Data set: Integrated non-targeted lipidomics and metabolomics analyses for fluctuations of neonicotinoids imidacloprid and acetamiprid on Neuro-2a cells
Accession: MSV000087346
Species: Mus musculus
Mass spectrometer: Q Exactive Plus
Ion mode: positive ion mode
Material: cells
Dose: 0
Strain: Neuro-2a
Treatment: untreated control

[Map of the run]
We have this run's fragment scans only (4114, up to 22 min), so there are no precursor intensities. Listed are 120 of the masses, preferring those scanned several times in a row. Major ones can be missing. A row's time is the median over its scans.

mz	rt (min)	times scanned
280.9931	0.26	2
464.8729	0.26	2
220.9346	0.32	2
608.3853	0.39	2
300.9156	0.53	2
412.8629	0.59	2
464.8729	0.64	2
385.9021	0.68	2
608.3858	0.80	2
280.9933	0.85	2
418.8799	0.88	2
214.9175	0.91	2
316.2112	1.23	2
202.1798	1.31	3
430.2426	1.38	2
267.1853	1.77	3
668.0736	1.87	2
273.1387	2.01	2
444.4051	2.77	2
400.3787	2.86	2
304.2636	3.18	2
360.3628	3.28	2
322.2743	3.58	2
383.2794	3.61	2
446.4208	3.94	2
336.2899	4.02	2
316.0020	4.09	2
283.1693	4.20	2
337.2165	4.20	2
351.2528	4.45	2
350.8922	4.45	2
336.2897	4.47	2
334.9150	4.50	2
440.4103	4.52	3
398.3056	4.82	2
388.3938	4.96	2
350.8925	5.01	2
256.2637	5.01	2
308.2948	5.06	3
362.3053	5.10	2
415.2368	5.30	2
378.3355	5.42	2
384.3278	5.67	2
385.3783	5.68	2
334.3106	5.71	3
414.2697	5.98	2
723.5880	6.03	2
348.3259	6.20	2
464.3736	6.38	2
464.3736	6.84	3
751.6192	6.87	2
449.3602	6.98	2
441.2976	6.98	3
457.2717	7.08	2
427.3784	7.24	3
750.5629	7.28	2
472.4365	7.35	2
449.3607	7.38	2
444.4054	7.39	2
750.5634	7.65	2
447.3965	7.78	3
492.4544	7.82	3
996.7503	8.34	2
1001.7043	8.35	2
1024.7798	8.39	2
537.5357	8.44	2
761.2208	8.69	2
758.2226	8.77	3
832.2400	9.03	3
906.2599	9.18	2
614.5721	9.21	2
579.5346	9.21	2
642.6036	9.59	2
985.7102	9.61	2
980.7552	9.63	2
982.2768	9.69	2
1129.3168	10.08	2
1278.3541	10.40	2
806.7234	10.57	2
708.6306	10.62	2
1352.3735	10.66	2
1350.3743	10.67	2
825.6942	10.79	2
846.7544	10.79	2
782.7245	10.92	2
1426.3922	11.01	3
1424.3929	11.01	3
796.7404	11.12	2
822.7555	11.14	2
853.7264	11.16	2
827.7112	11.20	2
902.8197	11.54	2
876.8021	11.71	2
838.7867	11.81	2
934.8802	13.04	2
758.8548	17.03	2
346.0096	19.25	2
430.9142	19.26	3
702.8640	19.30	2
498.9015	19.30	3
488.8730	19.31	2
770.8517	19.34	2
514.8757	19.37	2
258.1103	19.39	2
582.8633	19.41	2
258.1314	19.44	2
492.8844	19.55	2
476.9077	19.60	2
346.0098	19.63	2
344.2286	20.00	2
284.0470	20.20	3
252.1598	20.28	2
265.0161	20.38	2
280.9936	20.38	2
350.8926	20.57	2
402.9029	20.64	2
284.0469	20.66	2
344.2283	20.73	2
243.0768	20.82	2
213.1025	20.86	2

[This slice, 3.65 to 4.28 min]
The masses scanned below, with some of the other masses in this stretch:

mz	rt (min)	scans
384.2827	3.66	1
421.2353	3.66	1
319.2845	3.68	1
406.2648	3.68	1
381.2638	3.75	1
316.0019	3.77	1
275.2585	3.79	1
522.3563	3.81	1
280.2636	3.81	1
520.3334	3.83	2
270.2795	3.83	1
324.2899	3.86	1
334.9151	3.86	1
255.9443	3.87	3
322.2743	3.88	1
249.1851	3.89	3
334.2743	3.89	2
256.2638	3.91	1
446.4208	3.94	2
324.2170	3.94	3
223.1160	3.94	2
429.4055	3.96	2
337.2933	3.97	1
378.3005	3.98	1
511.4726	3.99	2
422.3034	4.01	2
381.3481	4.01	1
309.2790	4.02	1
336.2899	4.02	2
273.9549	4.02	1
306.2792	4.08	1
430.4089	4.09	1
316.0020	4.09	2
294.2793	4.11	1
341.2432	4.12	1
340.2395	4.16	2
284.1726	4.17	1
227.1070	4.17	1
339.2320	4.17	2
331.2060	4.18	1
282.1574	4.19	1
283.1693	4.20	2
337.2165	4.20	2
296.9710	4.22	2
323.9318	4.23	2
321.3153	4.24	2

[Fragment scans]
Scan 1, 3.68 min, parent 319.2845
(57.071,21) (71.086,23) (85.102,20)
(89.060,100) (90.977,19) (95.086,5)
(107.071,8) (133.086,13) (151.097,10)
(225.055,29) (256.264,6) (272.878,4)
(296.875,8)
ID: C18H38O4, [M+H]+: Triethylene Glycol Monododecyl Ether or an isomer (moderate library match). CCCCCCCCCCCCOCCOCCOCCO Branching and double-bond position are not determined by this spectrum.
Fragment ions:
- 57.071 = C4H9+
- 71.086 = C5H11+
- 85.102 = C6H13+
- 107.071 = C4H11O3+
- 151.097 = C6H15O4+

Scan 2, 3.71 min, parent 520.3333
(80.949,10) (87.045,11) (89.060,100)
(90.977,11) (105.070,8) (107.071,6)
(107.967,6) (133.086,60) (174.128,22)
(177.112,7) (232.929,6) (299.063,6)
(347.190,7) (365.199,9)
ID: Ion formula C22H50NO12+; adduct and structure open.
Fragment ions:
- 87.045 = C4H7O2+
- 89.060 = C4H9O2+
- 105.070 = C8H9+
- 107.071 = C4H11O3+
- 133.086 = C6H13O3+
- 174.128 = C12H16N+
- 177.112 = C8H17O4+

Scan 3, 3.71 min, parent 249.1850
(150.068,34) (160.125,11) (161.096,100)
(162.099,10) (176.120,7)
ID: Ion formula C16H25O2+; adduct and structure open.
Fragment ions:
- 150.068 = C9H10O2+•
- 160.125 = C12H16+•
- 161.096 = C11H13O+

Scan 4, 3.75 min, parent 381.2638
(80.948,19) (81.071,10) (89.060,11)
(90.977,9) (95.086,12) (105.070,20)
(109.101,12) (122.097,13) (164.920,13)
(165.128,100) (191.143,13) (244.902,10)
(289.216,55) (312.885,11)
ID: Best ion formula, uncertain: C22H37O5+.
Fragment ions:
- 81.071 = C6H9+
- 95.086 = C7H11+
- 105.070 = C8H9+
- 109.101 = C8H13+
- 165.128 = C11H17O+
- 191.143 = C13H19O+
- 289.216 = C19H29O2+

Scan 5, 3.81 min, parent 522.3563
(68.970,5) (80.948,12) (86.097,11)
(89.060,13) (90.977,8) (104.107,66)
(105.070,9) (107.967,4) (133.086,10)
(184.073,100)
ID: lysophosphatidylcholine; LPC 18:1; C26H52NO7P; [M+H]+. The chain is known only by its carbons and double bonds.
Fragment ions:
- 86.097 = C5H12N+
- 104.107 = C5H14NO+
- 105.070 = C8H9+
- 184.073 = C5H15NO4P+

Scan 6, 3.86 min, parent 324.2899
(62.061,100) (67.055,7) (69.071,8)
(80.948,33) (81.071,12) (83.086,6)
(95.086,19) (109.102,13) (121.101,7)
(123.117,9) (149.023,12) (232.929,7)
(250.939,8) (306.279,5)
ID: Level 3: NAE 18:2 | C20H37NO2 | [M+H]+. Double-bond position and branching are not determined.
Fragment ions:
- 62.061 = C2H8NO+
- 67.055 = C5H7+
- 69.071 = C5H9+
- 81.071 = C6H9+
- 83.086 = C6H11+
- 95.086 = C7H11+
- 109.102 = C8H13+
- 121.101 = C9H13+
- 306.279 = C20H36NO+

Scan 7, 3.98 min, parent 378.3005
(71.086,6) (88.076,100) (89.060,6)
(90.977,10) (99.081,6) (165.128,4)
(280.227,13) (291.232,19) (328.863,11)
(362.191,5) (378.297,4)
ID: Ion formula C23H40NO3+; adduct and structure open.
Fragment ions:
- 71.086 = C5H11+
- 88.076 = C4H10NO+
- 99.081 = C6H11O+
- 165.128 = C11H17O+
- 280.227 = C17H30NO2+
- 291.232 = C19H31O2+

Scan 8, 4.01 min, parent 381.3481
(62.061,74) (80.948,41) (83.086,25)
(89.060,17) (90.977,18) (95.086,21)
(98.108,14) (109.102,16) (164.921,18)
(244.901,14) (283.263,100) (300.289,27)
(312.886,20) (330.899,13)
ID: Fragments with one fitting formula: 109.102 C8H13+, 95.086 C7H11+, 89.060 C4H9O2+, 83.086 C6H11+, 62.061 C2H8NO+. No confident formula. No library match.

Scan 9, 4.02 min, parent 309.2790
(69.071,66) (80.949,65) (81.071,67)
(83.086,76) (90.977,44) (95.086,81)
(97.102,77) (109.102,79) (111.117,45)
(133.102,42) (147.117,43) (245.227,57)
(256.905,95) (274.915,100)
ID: Ion formula C20H37O2+; adduct and structure open.
Fragment ions:
- 69.071 = C5H9+
- 81.071 = C6H9+
- 83.086 = C6H11+
- 95.086 = C7H11+
- 97.102 = C7H13+
- 109.102 = C8H13+
- 111.117 = C8H15+
- 133.102 = C10H13+
- 147.117 = C11H15+
- 245.227 = C18H29+

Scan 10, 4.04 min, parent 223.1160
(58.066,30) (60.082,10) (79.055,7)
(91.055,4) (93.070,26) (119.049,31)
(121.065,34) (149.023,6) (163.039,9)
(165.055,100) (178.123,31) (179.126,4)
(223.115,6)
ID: Ion formula C12H16NO3+; adduct and structure open. The selected precursor is its M+1 isotope peak.

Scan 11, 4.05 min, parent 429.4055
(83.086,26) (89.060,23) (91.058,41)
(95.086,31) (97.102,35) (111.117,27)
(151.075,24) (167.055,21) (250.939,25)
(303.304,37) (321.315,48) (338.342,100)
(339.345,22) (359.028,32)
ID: Best ion formula, uncertain: C25H53N2O3+. A better scan would help confirm this.
Fragment ions:
- 83.086 = C6H11+
- 95.086 = C7H11+
- 97.102 = C7H13+
- 111.117 = C8H15+
- 151.075 = C9H11O2+
- 321.315 = C22H41O+
- 338.342 = C22H44NO+

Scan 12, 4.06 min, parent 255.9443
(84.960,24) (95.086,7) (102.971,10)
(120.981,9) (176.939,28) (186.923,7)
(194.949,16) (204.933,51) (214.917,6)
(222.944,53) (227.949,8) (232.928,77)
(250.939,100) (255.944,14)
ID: Likely inorganic or metal-containing ion.

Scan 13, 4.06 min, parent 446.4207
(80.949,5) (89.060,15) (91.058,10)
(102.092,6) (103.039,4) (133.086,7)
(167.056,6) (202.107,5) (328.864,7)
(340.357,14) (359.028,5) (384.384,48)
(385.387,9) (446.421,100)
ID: Fragments with one fitting formula: 103.039 C4H7O3+, 102.092 C5H12NO+, 89.060 C4H9O2+. No confident formula. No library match.

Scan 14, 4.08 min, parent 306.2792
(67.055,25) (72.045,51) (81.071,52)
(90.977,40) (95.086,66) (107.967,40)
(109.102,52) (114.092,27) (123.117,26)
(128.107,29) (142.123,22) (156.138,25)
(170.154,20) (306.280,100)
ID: Tentatively the lipid FA 18:3 amide of dimethylamine (C20H35NO, [M+H]+).
Fragment ions:
- 67.055 = C5H7+
- 72.045 = C3H6NO+
- 81.071 = C6H9+
- 95.086 = C7H11+
- 109.102 = C8H13+
- 114.092 = C6H12NO+
- 128.107 = C7H14NO+
- 142.123 = C8H16NO+
- 156.138 = C9H18NO+
- 170.154 = C10H20NO+
- 306.280 = precursor

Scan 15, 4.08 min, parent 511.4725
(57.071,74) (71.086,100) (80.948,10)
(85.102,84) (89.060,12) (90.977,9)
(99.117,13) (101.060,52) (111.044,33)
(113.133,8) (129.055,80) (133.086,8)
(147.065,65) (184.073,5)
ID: Ion formula C32H63O4+; adduct and structure open. A better scan would help confirm this.
Fragment ions:
- 57.071 = C4H9+
- 71.086 = C5H11+
- 85.102 = C6H13+
- 99.117 = C7H15+
- 101.060 = C5H9O2+
- 111.044 = C6H7O2+
- 113.133 = C8H17+
- 129.055 = C6H9O3+
- 147.065 = C6H11O4+

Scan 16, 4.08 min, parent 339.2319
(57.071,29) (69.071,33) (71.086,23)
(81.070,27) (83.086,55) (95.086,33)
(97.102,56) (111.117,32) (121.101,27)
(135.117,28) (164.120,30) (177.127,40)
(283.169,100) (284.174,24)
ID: Fragments with one fitting formula: 135.117 C10H15+, 121.101 C9H13+, 111.117 C8H15+, 97.102 C7H13+, 95.086 C7H11+, 83.086 C6H11+, 81.070 C6H9+, 71.086 C5H11+, 69.071 C5H9+, 57.071 C4H9+. No confident formula. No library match.

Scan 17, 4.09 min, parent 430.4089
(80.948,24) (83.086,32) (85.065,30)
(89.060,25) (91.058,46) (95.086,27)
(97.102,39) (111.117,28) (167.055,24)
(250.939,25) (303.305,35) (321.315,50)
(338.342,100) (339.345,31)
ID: Fragments with one fitting formula: 111.117 C8H15+, 97.102 C7H13+, 95.086 C7H11+, 89.060 C4H9O2+, 85.065 C5H9O+, 83.086 C6H11+. No confident formula. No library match.

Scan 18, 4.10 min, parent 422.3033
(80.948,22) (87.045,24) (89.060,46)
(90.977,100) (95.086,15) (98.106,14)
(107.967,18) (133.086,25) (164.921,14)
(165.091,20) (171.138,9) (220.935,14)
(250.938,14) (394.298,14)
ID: Ion formula C23H45KNO3+; adduct and structure open. Another ion of the same compound would help confirm this. Some main peaks are unassigned, so the spectrum may be mixed.

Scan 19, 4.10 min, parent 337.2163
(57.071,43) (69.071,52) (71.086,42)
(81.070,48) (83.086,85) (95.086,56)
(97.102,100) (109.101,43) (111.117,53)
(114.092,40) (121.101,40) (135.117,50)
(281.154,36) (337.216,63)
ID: Precursor loses C4H8 to 281.154. Fragments with one fitting formula: 135.117 C10H15+, 121.101 C9H13+, 114.092 C6H12NO+, 111.117 C8H15+, 109.101 C8H13+, 97.102 C7H13+, 95.086 C7H11+, 83.086 C6H11+, 81.070 C6H9+, 71.086 C5H11+, 69.071 C5H9+, 57.071 C4H9+. No confident formula. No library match.

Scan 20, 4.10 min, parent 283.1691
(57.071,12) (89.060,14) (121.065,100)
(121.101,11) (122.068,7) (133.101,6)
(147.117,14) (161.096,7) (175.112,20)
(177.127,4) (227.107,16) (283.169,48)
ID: Ion formula C19H23O2+; adduct and structure open.
Fragment ions:
- 57.071 = C4H9+
- 121.065 = C8H9O+
- 121.101 = C9H13+
- 133.101 = C10H13+
- 147.117 = C11H15+
- 161.096 = C11H13O+
- 175.112 = C12H15O+
- 177.127 = C12H17O+
- 227.107 = C15H15O2+
- 283.169 = precursor

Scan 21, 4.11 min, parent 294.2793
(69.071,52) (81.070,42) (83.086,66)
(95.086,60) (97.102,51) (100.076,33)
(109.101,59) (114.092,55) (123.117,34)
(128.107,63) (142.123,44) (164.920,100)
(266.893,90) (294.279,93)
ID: Ion formula C19H36NO+; adduct and structure open. A better scan would help confirm this.
Fragment ions:
- 69.071 = C5H9+
- 81.070 = C6H9+
- 83.086 = C6H11+
- 95.086 = C7H11+
- 97.102 = C7H13+
- 100.076 = C5H10NO+
- 109.101 = C8H13+
- 114.092 = C6H12NO+
- 128.107 = C7H14NO+
- 142.123 = C8H16NO+
- 294.279 = precursor

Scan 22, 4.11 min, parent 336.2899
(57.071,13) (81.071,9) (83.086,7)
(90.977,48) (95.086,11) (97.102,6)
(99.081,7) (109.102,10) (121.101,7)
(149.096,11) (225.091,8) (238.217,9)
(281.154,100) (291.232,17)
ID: Best ion formula, uncertain: C21H38NO2+. A better scan would help confirm this. Some main peaks are unassigned, so the spectrum may be mixed.

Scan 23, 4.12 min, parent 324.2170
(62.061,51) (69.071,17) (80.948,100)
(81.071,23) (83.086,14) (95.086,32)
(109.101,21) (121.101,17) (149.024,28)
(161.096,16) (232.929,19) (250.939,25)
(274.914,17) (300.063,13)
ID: Best ion formula, uncertain: C18H30NO4+. A better scan would help confirm this.
Fragment ions:
- 69.071 = C5H9+
- 81.071 = C6H9+
- 83.086 = C6H11+
- 95.086 = C7H11+
- 109.101 = C8H13+
- 121.101 = C9H13+
- 149.024 = C8H5O3+
- 161.096 = C11H13O+

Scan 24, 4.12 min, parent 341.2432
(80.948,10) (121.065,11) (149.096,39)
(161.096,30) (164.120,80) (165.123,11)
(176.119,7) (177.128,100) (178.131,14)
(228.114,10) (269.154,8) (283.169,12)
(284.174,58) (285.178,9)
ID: Formula candidates: C18H33N2O4+, score 0.54. Top candidate: [M+H]+ of C18H32N2O4. Assuming C18H33N2O4+: assigned product ions: 177.128 C12H17O+, 161.096 C11H13O+, 149.096 C10H13O+, 121.065 C8H9O+. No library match.

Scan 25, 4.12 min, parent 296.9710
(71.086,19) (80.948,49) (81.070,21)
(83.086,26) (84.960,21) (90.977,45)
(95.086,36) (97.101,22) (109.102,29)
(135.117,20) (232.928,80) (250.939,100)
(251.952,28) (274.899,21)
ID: Fragments with one fitting formula: 95.086 C7H11+, 83.086 C6H11+, 81.070 C6H9+, 71.086 C5H11+. No confident formula. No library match.

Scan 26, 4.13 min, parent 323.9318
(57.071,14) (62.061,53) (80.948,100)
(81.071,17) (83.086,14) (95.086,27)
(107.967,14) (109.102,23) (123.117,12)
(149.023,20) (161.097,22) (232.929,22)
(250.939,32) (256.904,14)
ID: Fragments with one fitting formula: 109.102 C8H13+, 95.086 C7H11+, 83.086 C6H11+, 81.071 C6H9+, 62.061 C2H8NO+, 57.071 C4H9+. No confident formula. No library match.

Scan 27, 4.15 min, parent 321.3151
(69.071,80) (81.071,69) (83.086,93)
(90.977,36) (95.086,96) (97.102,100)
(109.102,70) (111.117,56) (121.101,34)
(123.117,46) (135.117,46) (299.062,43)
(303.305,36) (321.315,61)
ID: Likely formula C22H42O2 ([M+H-H2O]+, ion C22H41O+).
Fragment ions:
- 69.071 = C5H9+
- 81.071 = C6H9+
- 83.086 = C6H11+
- 95.086 = C7H11+
- 97.102 = C7H13+
- 109.102 = C8H13+
- 111.117 = C8H15+
- 121.101 = C9H13+
- 135.117 = C10H15+
- 303.305 = C22H39+
- 321.315 = precursor

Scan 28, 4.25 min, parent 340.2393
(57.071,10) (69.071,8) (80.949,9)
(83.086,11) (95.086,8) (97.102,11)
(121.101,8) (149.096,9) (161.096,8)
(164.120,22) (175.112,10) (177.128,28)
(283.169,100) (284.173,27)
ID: Fragments with one fitting formula: 121.101 C9H13+, 97.102 C7H13+, 95.086 C7H11+, 83.086 C6H11+, 69.071 C5H9+, 57.071 C4H9+. Formula candidates: C21H30N3O+, score 0.11. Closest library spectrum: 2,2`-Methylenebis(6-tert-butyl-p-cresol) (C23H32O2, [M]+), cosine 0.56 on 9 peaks; too weak to name it.

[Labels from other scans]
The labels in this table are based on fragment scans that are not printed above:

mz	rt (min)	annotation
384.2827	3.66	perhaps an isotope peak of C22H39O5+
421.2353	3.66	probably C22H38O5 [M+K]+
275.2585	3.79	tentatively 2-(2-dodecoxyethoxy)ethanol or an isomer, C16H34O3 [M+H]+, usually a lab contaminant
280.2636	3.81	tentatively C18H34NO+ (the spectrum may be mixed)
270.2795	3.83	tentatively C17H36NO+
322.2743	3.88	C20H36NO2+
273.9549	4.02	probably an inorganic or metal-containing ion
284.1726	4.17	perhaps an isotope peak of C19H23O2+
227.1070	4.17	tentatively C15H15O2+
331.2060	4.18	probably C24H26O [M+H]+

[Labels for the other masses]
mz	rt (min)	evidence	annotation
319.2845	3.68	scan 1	tentatively Triethylene Glycol Monododecyl Ether or an isomer, C18H38O4 [M+H]+, usually a lab contaminant
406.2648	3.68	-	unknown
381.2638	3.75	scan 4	tentatively C22H37O5+
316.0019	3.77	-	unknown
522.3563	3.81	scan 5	LPC 18:1, C26H52NO7P [M+H]+
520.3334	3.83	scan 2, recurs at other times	C22H50NO12+ (perhaps background, or a peak's tail)
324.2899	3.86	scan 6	NAE 18:2, C20H37NO2 [M+H]+
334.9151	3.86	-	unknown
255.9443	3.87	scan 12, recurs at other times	probably an inorganic or metal-containing ion (perhaps background, or a peak's tail)
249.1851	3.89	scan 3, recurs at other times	C16H25O2+ (perhaps background, or a peak's tail)
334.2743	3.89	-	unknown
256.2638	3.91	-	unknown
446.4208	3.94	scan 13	unknown
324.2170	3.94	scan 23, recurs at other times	tentatively C18H30NO4+ (perhaps background, or a peak's tail)
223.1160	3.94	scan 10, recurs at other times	perhaps an isotope peak of C12H16NO3+ (perhaps background, or a peak's tail)
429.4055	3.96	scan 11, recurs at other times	tentatively C25H53N2O3+ (perhaps background, or a peak's tail)
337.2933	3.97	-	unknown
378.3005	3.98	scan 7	C23H40NO3+
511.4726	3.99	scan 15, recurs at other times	probably C32H63O4+ (perhaps background, or a peak's tail)
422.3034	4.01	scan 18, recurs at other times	probably C23H45KNO3+ (the spectrum may be mixed) (perhaps background, or a peak's tail)
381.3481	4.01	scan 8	unknown
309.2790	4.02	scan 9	C20H37O2+
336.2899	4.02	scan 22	tentatively C21H38NO2+ (the spectrum may be mixed)
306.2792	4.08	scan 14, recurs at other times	tentatively FA 18:3 amide of dimethylamine, C20H35NO [M+H]+ (perhaps background, or a peak's tail)
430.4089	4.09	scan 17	unknown
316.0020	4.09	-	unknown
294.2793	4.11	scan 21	probably C19H36NO+
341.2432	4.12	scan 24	unknown
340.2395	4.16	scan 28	unknown
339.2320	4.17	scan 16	unknown
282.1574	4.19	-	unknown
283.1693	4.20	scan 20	C19H23O2+
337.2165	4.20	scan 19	unknown
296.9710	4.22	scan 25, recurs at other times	unknown (perhaps background, or a peak's tail)
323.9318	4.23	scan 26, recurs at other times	unknown (perhaps background, or a peak's tail)
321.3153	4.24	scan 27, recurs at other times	probably C22H42O2 [M+H-H2O]+ (perhaps background, or a peak's tail)